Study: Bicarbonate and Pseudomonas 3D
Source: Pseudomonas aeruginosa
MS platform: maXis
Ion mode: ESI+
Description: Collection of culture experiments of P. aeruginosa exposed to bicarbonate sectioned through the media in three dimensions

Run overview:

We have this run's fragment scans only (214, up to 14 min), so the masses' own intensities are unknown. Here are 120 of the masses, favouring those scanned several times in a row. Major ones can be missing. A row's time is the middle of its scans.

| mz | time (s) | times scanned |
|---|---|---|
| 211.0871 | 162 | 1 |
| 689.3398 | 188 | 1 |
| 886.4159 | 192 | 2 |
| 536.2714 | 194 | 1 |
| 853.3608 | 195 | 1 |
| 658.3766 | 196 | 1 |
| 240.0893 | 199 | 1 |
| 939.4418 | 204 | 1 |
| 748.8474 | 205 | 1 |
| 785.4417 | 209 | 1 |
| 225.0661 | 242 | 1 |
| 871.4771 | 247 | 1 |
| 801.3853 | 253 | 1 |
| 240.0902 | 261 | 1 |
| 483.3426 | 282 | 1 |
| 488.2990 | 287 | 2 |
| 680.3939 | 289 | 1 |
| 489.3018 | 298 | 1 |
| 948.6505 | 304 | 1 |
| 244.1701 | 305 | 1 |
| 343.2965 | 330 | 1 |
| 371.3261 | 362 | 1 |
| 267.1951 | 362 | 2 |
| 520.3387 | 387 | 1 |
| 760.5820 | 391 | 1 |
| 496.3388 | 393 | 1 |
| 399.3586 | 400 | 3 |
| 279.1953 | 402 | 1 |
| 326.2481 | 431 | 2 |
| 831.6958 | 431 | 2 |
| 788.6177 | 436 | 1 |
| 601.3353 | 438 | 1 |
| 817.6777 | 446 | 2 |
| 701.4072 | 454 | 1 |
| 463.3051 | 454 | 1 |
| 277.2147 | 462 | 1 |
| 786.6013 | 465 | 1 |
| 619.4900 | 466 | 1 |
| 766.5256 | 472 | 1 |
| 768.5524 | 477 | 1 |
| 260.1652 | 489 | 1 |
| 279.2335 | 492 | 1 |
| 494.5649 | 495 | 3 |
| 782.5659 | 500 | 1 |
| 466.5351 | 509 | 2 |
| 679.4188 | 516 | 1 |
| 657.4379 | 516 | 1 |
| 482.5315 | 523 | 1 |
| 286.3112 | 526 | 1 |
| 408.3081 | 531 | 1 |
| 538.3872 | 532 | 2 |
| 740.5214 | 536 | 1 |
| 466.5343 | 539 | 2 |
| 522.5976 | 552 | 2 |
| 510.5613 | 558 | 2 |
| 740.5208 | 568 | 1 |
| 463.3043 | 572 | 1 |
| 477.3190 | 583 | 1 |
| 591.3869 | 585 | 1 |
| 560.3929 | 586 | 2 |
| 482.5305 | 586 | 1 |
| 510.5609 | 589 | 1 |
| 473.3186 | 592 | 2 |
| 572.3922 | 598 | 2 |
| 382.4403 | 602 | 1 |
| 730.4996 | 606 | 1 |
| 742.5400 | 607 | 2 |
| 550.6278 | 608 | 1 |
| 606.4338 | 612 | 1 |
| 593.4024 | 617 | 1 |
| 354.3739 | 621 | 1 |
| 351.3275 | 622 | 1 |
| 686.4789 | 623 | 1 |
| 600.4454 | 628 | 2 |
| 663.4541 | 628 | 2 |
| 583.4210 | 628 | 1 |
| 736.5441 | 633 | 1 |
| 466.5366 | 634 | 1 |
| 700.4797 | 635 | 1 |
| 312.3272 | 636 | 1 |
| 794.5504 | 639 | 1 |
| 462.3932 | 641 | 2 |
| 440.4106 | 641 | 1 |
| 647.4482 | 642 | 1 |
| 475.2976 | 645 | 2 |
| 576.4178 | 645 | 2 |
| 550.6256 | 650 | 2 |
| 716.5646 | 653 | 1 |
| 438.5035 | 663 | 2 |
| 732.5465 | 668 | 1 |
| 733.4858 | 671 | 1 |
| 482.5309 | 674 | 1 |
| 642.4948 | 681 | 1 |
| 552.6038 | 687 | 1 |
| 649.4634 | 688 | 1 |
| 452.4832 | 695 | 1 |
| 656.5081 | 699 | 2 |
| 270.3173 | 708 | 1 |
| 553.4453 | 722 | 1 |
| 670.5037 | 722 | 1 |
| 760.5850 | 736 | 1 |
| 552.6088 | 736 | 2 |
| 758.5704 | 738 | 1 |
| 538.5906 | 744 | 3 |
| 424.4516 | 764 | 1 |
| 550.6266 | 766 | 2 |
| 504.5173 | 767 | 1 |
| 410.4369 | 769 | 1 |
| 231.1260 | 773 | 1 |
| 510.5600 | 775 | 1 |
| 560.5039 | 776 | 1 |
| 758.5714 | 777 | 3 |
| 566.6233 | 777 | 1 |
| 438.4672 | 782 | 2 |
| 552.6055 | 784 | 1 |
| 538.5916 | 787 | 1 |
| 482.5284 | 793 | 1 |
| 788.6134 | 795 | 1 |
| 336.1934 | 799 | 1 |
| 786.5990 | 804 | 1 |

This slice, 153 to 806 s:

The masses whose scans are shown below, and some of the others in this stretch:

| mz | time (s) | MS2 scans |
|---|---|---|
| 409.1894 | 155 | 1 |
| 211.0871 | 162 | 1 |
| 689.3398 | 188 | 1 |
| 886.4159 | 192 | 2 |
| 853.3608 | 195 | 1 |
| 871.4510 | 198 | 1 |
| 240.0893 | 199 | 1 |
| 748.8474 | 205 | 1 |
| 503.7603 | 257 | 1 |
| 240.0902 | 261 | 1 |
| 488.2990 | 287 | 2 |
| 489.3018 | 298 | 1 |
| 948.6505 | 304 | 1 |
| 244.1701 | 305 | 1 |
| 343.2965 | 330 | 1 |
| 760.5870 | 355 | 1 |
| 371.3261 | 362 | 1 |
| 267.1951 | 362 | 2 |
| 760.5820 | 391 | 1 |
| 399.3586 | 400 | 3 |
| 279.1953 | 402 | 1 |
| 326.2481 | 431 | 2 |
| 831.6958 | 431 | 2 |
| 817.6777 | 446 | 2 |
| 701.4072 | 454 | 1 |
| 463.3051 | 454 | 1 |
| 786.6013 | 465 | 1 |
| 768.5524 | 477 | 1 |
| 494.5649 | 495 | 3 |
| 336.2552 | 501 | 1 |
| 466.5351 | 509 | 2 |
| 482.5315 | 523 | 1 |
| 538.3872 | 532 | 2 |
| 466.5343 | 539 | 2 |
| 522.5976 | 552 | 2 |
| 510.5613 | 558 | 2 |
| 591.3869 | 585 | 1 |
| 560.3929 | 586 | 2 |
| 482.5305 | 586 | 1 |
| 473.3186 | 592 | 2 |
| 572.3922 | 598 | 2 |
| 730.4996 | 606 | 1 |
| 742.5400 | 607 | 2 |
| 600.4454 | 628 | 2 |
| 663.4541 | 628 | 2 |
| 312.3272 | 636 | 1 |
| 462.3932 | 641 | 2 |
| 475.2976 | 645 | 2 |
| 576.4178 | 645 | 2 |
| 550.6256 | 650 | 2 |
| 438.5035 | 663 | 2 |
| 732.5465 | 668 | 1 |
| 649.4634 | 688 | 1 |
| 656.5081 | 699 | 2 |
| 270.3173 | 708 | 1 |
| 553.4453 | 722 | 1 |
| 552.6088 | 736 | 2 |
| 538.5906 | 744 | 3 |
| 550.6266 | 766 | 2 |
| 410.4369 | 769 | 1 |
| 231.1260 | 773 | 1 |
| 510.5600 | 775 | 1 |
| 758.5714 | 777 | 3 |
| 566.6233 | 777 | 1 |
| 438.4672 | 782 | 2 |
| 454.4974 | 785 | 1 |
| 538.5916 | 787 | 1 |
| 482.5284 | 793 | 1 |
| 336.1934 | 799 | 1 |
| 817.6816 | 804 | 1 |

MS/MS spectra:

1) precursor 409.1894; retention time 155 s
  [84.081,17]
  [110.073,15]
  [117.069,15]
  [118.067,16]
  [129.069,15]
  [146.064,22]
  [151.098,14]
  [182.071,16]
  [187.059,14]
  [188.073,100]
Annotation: Ion formula probably C22H25N4O4+. This spectrum alone may not be enough to confirm it.

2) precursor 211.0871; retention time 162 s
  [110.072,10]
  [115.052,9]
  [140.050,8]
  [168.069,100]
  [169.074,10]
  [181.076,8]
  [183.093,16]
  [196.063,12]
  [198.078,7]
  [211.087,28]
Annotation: C13H11N2O+; most likely C13H10N2O as [M+H]+. No structure assigned. (p = 0.90).
Peak assignments: 140.050 = C10H6N+ loss of C3H5NO; 168.069 = C11H8N2+•; 181.076 = C12H9N2+ loss of CH2O; 196.063 = C12H8N2O+•; 211.087 = C13H11N2O+ (precursor)
Candidates, with the chance of each: Pyocyanin, C[n+]1c2ccccc2nc2c([O-])cccc21 as [M+H]+: 0.24; C[n+]1c2ccccc2nc2cc(O)ccc21 as [M]+: 0.05; 2-Methoxyphenazine, COc1ccc2nc3ccccc3nc2c1 as [M+H]+: 0.04; none of these: 0.67

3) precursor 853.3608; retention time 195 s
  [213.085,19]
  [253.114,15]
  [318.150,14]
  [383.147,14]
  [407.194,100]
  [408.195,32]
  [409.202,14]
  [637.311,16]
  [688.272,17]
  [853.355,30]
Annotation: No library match. No confident formula.

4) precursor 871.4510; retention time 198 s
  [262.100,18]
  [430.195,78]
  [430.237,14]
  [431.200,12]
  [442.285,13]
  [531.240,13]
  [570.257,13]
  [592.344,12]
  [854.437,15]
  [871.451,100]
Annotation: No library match. No confident formula.

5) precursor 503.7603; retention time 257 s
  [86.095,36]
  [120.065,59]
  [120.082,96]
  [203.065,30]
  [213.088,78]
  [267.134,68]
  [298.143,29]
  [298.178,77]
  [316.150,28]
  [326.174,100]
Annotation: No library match. No confident formula. Low-mass fragments fit 120.065 C4H10NO3+.

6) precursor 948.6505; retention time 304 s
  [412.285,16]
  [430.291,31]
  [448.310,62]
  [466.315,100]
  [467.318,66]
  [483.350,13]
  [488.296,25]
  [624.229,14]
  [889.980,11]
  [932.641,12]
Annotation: Ion formula C52H90N3O12+; adduct and structure open. This ion alone may not settle the call. (p = 0.96).
Peak assignments: 412.285 = C26H38NO3+; 430.291 = C21H40N3O6+; 483.350 = C24H51O9+

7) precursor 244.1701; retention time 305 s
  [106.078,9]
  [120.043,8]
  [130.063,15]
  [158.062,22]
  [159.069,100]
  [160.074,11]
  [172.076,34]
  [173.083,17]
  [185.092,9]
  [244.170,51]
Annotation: C16H22NO+; most likely C16H21NO as [M+H]+. No structure assigned. (p = 0.81).
Peak assignments: 120.043 = C7H6NO+; 159.069 = C10H9NO+•; 172.076 = C11H10NO+ loss of C5H12; 173.083 = C11H11NO+•; 244.170 = C16H22NO+ (precursor)
Candidates for C16H21NO [M+H]+, with the chance of each: HHQ, CCCCCCCc1cc(=O)c2ccccc2[nH]1: 0.10; 2-(5-methylhexyl)-1H-quinolin-4-one, CC(C)CCCCc1cc(=O)c2ccccc2[nH]1: 0.06; none of these: 0.84

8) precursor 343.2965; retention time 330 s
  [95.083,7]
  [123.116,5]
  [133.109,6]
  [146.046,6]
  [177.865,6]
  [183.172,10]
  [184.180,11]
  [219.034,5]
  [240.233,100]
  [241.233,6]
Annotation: Ion formula C19H39N2O3+; adduct and structure open. (p = 0.99).
Peak assignments: 123.116 = C9H15+; 240.233 = C15H30NO+

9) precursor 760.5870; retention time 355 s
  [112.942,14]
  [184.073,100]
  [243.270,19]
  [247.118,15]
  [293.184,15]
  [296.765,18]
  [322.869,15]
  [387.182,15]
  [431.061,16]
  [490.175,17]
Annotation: PC 34:1, C42H82NO8P, [M+H]+; phosphatidylcholine by its class-specific fragments.
Peak assignments: 184.073 = C5H15NO4P+

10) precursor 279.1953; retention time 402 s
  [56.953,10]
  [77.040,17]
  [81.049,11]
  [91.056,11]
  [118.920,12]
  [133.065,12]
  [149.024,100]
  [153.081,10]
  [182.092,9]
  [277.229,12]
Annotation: C17H27O3+; most likely C17H26O3 as [M+H]+. No structure assigned.

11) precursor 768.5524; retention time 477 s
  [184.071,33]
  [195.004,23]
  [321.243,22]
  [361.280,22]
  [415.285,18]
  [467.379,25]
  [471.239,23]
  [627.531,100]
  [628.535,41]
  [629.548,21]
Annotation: Ion formula probably C43H79NO8P+. (p = 0.86). Likely class: Glycerophospholipids.
Peak assignments: 195.004 = C5H8O6P+; 321.243 = C20H33O3+; 415.285 = C26H39O4+; 471.239 = C23H38NO7P+•; 627.531 = C41H71O4+; 629.548 = C41H73O4+

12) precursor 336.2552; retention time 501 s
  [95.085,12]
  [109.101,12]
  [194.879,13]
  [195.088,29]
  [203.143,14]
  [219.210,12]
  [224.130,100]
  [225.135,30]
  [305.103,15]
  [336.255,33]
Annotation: Ion formula probably C20H34NO3+.

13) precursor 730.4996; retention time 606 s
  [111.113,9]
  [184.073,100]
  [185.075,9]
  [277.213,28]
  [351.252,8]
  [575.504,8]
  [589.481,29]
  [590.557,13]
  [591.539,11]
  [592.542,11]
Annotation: Ion formula probably C39H73NO9P+. (p = 0.74).
Peak assignments: 184.073 = C5H15NO4P+; 351.252 = C21H35O4+; 575.504 = C37H67O4+; 589.481 = C37H65O5+

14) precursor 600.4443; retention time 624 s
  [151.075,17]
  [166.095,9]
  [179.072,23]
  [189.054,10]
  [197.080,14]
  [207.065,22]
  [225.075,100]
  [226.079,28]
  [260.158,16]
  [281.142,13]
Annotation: Ion formula probably C33H62NO8+. A better scan would help confirm this. (p = 0.77).
Peak assignments: 151.075 = C9H11O2+; 179.072 = C13H9N+•; 189.054 = C11H9O3+; 197.080 = C10H13O4+; 207.065 = C11H11O4+; 225.075 = C11H13O5+; 281.142 = C18H19NO2+•

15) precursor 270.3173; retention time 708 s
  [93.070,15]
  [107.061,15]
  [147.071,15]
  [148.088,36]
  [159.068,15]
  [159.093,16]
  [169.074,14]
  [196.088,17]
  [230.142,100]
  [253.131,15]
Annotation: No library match. No confident formula.

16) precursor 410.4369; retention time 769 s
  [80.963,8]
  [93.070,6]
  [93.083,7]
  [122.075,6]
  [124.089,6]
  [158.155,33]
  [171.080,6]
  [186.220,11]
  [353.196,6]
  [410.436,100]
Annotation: Ion formula probably C27H56NO+. A better scan would help confirm this.

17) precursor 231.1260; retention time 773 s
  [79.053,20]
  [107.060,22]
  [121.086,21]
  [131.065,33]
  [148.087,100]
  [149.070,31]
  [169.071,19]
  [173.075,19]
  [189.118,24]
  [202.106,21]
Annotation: Ion formula probably C12H15N4O+. This spectrum alone may not be enough to confirm it. Much of the strong signal is not assigned to this ion.

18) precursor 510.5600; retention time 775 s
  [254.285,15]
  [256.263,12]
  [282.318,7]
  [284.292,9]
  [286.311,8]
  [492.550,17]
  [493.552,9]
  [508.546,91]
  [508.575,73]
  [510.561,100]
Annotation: Ion formula probably C34H72NO+.

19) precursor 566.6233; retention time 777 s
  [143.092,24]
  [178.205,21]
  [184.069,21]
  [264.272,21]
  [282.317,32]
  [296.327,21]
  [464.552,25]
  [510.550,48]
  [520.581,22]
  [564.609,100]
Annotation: Ion formula probably C38H80NO+. Much of the strong signal is not assigned to this ion.

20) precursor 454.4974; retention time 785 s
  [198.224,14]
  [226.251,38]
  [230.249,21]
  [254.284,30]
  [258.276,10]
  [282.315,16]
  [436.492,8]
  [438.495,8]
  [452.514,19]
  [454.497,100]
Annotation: Ion formula probably C30H64NO+.

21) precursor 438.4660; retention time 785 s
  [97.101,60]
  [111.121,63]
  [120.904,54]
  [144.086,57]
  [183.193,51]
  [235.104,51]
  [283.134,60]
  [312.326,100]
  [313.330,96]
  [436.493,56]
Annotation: Ion formula probably C29H60NO+. A better scan would help confirm this. Much of the strong signal is not assigned to this ion.

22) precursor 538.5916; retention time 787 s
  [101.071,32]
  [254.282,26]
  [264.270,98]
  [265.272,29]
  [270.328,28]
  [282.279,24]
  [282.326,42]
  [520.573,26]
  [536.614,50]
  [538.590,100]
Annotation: Ion formula probably C36H76NO+.

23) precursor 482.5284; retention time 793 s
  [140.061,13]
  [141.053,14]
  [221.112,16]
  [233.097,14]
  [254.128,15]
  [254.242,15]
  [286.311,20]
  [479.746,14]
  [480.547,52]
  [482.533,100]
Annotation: Ion formula probably C32H68NO+. A better scan would help confirm this. Much of the strong signal is not assigned to this ion.

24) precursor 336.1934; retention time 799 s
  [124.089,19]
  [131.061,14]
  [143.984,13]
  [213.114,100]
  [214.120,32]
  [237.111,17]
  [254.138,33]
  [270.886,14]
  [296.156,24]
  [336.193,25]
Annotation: Ion formula probably C18H22N7+. Much of the strong signal is not assigned to this ion.

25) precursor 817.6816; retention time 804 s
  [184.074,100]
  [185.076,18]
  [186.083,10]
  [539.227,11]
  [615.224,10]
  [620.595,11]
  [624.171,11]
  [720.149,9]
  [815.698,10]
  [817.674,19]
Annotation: Probably PC O-38:2, C46H90NO7P, as [M+NH4]+. (p = 0.74).
Peak assignments: 620.595 = C40H78NO3+; 817.674 = C46H94N2O7P+ (precursor)

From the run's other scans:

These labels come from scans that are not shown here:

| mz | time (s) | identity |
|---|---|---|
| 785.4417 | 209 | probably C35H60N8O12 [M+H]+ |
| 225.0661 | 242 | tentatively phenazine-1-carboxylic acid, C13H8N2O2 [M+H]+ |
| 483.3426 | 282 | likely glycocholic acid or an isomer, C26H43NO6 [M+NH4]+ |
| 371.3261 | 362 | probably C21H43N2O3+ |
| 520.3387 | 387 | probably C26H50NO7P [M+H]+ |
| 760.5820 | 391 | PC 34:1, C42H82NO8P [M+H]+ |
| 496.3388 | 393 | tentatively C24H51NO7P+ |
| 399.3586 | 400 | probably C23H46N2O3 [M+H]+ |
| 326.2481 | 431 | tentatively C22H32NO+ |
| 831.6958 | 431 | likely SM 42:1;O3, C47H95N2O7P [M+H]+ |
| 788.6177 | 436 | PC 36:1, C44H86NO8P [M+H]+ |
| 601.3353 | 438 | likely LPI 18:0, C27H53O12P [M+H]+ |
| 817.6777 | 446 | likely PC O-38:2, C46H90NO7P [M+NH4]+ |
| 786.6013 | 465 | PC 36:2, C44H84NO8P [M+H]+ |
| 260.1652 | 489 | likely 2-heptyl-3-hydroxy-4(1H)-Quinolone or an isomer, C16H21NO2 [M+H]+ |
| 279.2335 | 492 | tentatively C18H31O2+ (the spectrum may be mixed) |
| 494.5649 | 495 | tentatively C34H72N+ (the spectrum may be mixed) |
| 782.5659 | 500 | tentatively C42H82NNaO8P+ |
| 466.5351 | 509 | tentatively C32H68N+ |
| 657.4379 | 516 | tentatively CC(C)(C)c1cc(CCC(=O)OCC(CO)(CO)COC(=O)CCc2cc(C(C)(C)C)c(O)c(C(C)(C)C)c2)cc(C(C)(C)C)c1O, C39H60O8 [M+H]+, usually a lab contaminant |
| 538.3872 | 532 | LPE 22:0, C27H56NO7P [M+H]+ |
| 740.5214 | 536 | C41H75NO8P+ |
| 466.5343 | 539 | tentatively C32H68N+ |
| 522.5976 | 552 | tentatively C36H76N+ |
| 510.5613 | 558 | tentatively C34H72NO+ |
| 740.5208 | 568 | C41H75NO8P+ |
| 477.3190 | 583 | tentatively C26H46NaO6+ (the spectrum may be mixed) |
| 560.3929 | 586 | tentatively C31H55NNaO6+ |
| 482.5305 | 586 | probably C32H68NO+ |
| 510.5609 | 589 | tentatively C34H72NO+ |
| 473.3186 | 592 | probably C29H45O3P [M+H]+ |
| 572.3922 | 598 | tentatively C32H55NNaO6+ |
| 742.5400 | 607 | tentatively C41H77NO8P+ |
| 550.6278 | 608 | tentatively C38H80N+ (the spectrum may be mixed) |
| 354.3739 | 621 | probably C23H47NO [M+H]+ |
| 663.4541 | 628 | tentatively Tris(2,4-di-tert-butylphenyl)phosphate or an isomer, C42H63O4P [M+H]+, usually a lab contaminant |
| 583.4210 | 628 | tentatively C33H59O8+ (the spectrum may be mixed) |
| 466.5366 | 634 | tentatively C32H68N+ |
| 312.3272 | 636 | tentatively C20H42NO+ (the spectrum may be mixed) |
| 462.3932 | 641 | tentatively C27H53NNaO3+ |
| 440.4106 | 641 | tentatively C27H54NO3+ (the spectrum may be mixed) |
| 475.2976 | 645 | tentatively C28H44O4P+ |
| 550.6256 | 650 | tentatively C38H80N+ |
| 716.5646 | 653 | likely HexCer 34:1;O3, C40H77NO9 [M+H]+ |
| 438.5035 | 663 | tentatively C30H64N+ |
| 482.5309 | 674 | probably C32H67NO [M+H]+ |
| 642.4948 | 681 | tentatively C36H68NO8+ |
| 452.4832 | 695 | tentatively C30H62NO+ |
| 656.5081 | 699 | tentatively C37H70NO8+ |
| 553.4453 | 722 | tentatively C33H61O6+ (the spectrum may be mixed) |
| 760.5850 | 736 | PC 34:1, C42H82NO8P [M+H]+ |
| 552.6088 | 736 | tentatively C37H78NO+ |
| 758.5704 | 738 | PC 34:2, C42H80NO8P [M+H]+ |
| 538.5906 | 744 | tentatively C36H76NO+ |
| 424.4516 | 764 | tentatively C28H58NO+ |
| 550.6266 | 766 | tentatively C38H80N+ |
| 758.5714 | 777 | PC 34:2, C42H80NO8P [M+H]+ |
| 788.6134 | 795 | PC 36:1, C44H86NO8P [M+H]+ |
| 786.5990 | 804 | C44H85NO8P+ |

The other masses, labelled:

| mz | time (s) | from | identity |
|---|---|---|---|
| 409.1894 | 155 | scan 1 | tentatively C22H25N4O4+ |
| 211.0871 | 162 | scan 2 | probably C13H10N2O [M+H]+ |
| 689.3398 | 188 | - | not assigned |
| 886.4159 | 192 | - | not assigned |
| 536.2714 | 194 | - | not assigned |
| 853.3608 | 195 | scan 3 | not assigned |
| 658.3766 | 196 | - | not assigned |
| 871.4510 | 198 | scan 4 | not assigned |
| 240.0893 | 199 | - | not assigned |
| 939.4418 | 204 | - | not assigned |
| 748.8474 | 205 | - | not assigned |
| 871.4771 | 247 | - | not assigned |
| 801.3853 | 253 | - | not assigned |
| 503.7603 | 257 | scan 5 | not assigned |
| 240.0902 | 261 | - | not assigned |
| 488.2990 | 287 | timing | probably [M+Na]+ of the molecule that gives 483.3426 (likely glycocholic acid or an isomer) |
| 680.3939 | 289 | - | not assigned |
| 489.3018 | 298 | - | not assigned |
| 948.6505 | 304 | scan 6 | probably C52H90N3O12+ |
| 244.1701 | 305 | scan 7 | probably C16H21NO [M+H]+ |
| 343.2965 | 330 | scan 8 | C19H39N2O3+ |
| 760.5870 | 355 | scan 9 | PC 34:1, C42H82NO8P [M+H]+ |
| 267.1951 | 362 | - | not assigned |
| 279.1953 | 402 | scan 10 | probably C17H26O3 [M+H]+ |
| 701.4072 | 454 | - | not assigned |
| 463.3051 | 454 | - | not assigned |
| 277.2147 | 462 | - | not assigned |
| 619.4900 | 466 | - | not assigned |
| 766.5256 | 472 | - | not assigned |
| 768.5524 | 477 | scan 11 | tentatively C43H79NO8P+ |
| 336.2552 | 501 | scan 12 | tentatively C20H34NO3+ |
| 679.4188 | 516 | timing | probably [M+Na]+ of the molecule that gives 657.4379 (C39H60O8), usually a lab contaminant |
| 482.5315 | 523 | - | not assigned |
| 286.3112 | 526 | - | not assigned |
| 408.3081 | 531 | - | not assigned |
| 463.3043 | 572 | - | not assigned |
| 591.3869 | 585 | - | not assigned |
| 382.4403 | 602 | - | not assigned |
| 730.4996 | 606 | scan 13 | tentatively C39H73NO9P+ |
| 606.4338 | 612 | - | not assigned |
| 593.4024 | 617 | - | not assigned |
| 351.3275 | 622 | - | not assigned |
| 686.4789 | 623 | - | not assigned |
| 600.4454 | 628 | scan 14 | tentatively C33H62NO8+ |
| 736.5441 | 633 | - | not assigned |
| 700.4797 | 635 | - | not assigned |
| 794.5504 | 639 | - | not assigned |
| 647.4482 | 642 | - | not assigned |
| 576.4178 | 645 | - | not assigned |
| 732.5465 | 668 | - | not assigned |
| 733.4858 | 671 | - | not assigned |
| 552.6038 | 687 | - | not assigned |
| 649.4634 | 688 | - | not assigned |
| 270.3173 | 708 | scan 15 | not assigned |
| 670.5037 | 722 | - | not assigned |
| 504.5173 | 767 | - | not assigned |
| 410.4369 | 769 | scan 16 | tentatively C27H56NO+ |
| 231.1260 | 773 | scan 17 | tentatively C12H15N4O+ (the spectrum may be mixed) |
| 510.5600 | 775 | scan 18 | tentatively C34H72NO+ |
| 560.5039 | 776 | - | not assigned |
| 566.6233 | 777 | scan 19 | tentatively C38H80NO+ (the spectrum may be mixed) |
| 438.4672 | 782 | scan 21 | tentatively C29H60NO+ (the spectrum may be mixed) |
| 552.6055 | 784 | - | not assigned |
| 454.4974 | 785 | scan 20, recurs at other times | tentatively C30H64NO+ (perhaps background, or a peak's tail) |
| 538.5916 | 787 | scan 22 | tentatively C36H76NO+ |
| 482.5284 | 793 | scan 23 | tentatively C32H68NO+ (the spectrum may be mixed) |
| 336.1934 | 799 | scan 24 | tentatively C18H22N7+ (the spectrum may be mixed) |
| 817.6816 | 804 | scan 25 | likely PC O-38:2, C46H90NO7P [M+NH4]+ |

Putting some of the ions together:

- At 282 s, 2 masses probably come from one molecule, likely glycocholic acid or an isomer (C26H43NO6): 483.3426 [M+NH4]+ and 488.2990 [M+Na]+.
- At 516 s, 2 masses probably come from one molecule, tentatively CC(C)(C)c1cc(CCC(=O)OCC(CO)(CO)COC(=O)CCc2cc(C(C)(C)C)c(O)c(C(C)(C)C)c2)cc(C(C)(C)C)c1O (C39H60O8), usually a lab contaminant: 657.4379 [M+H]+ and 679.4188 [M+Na]+.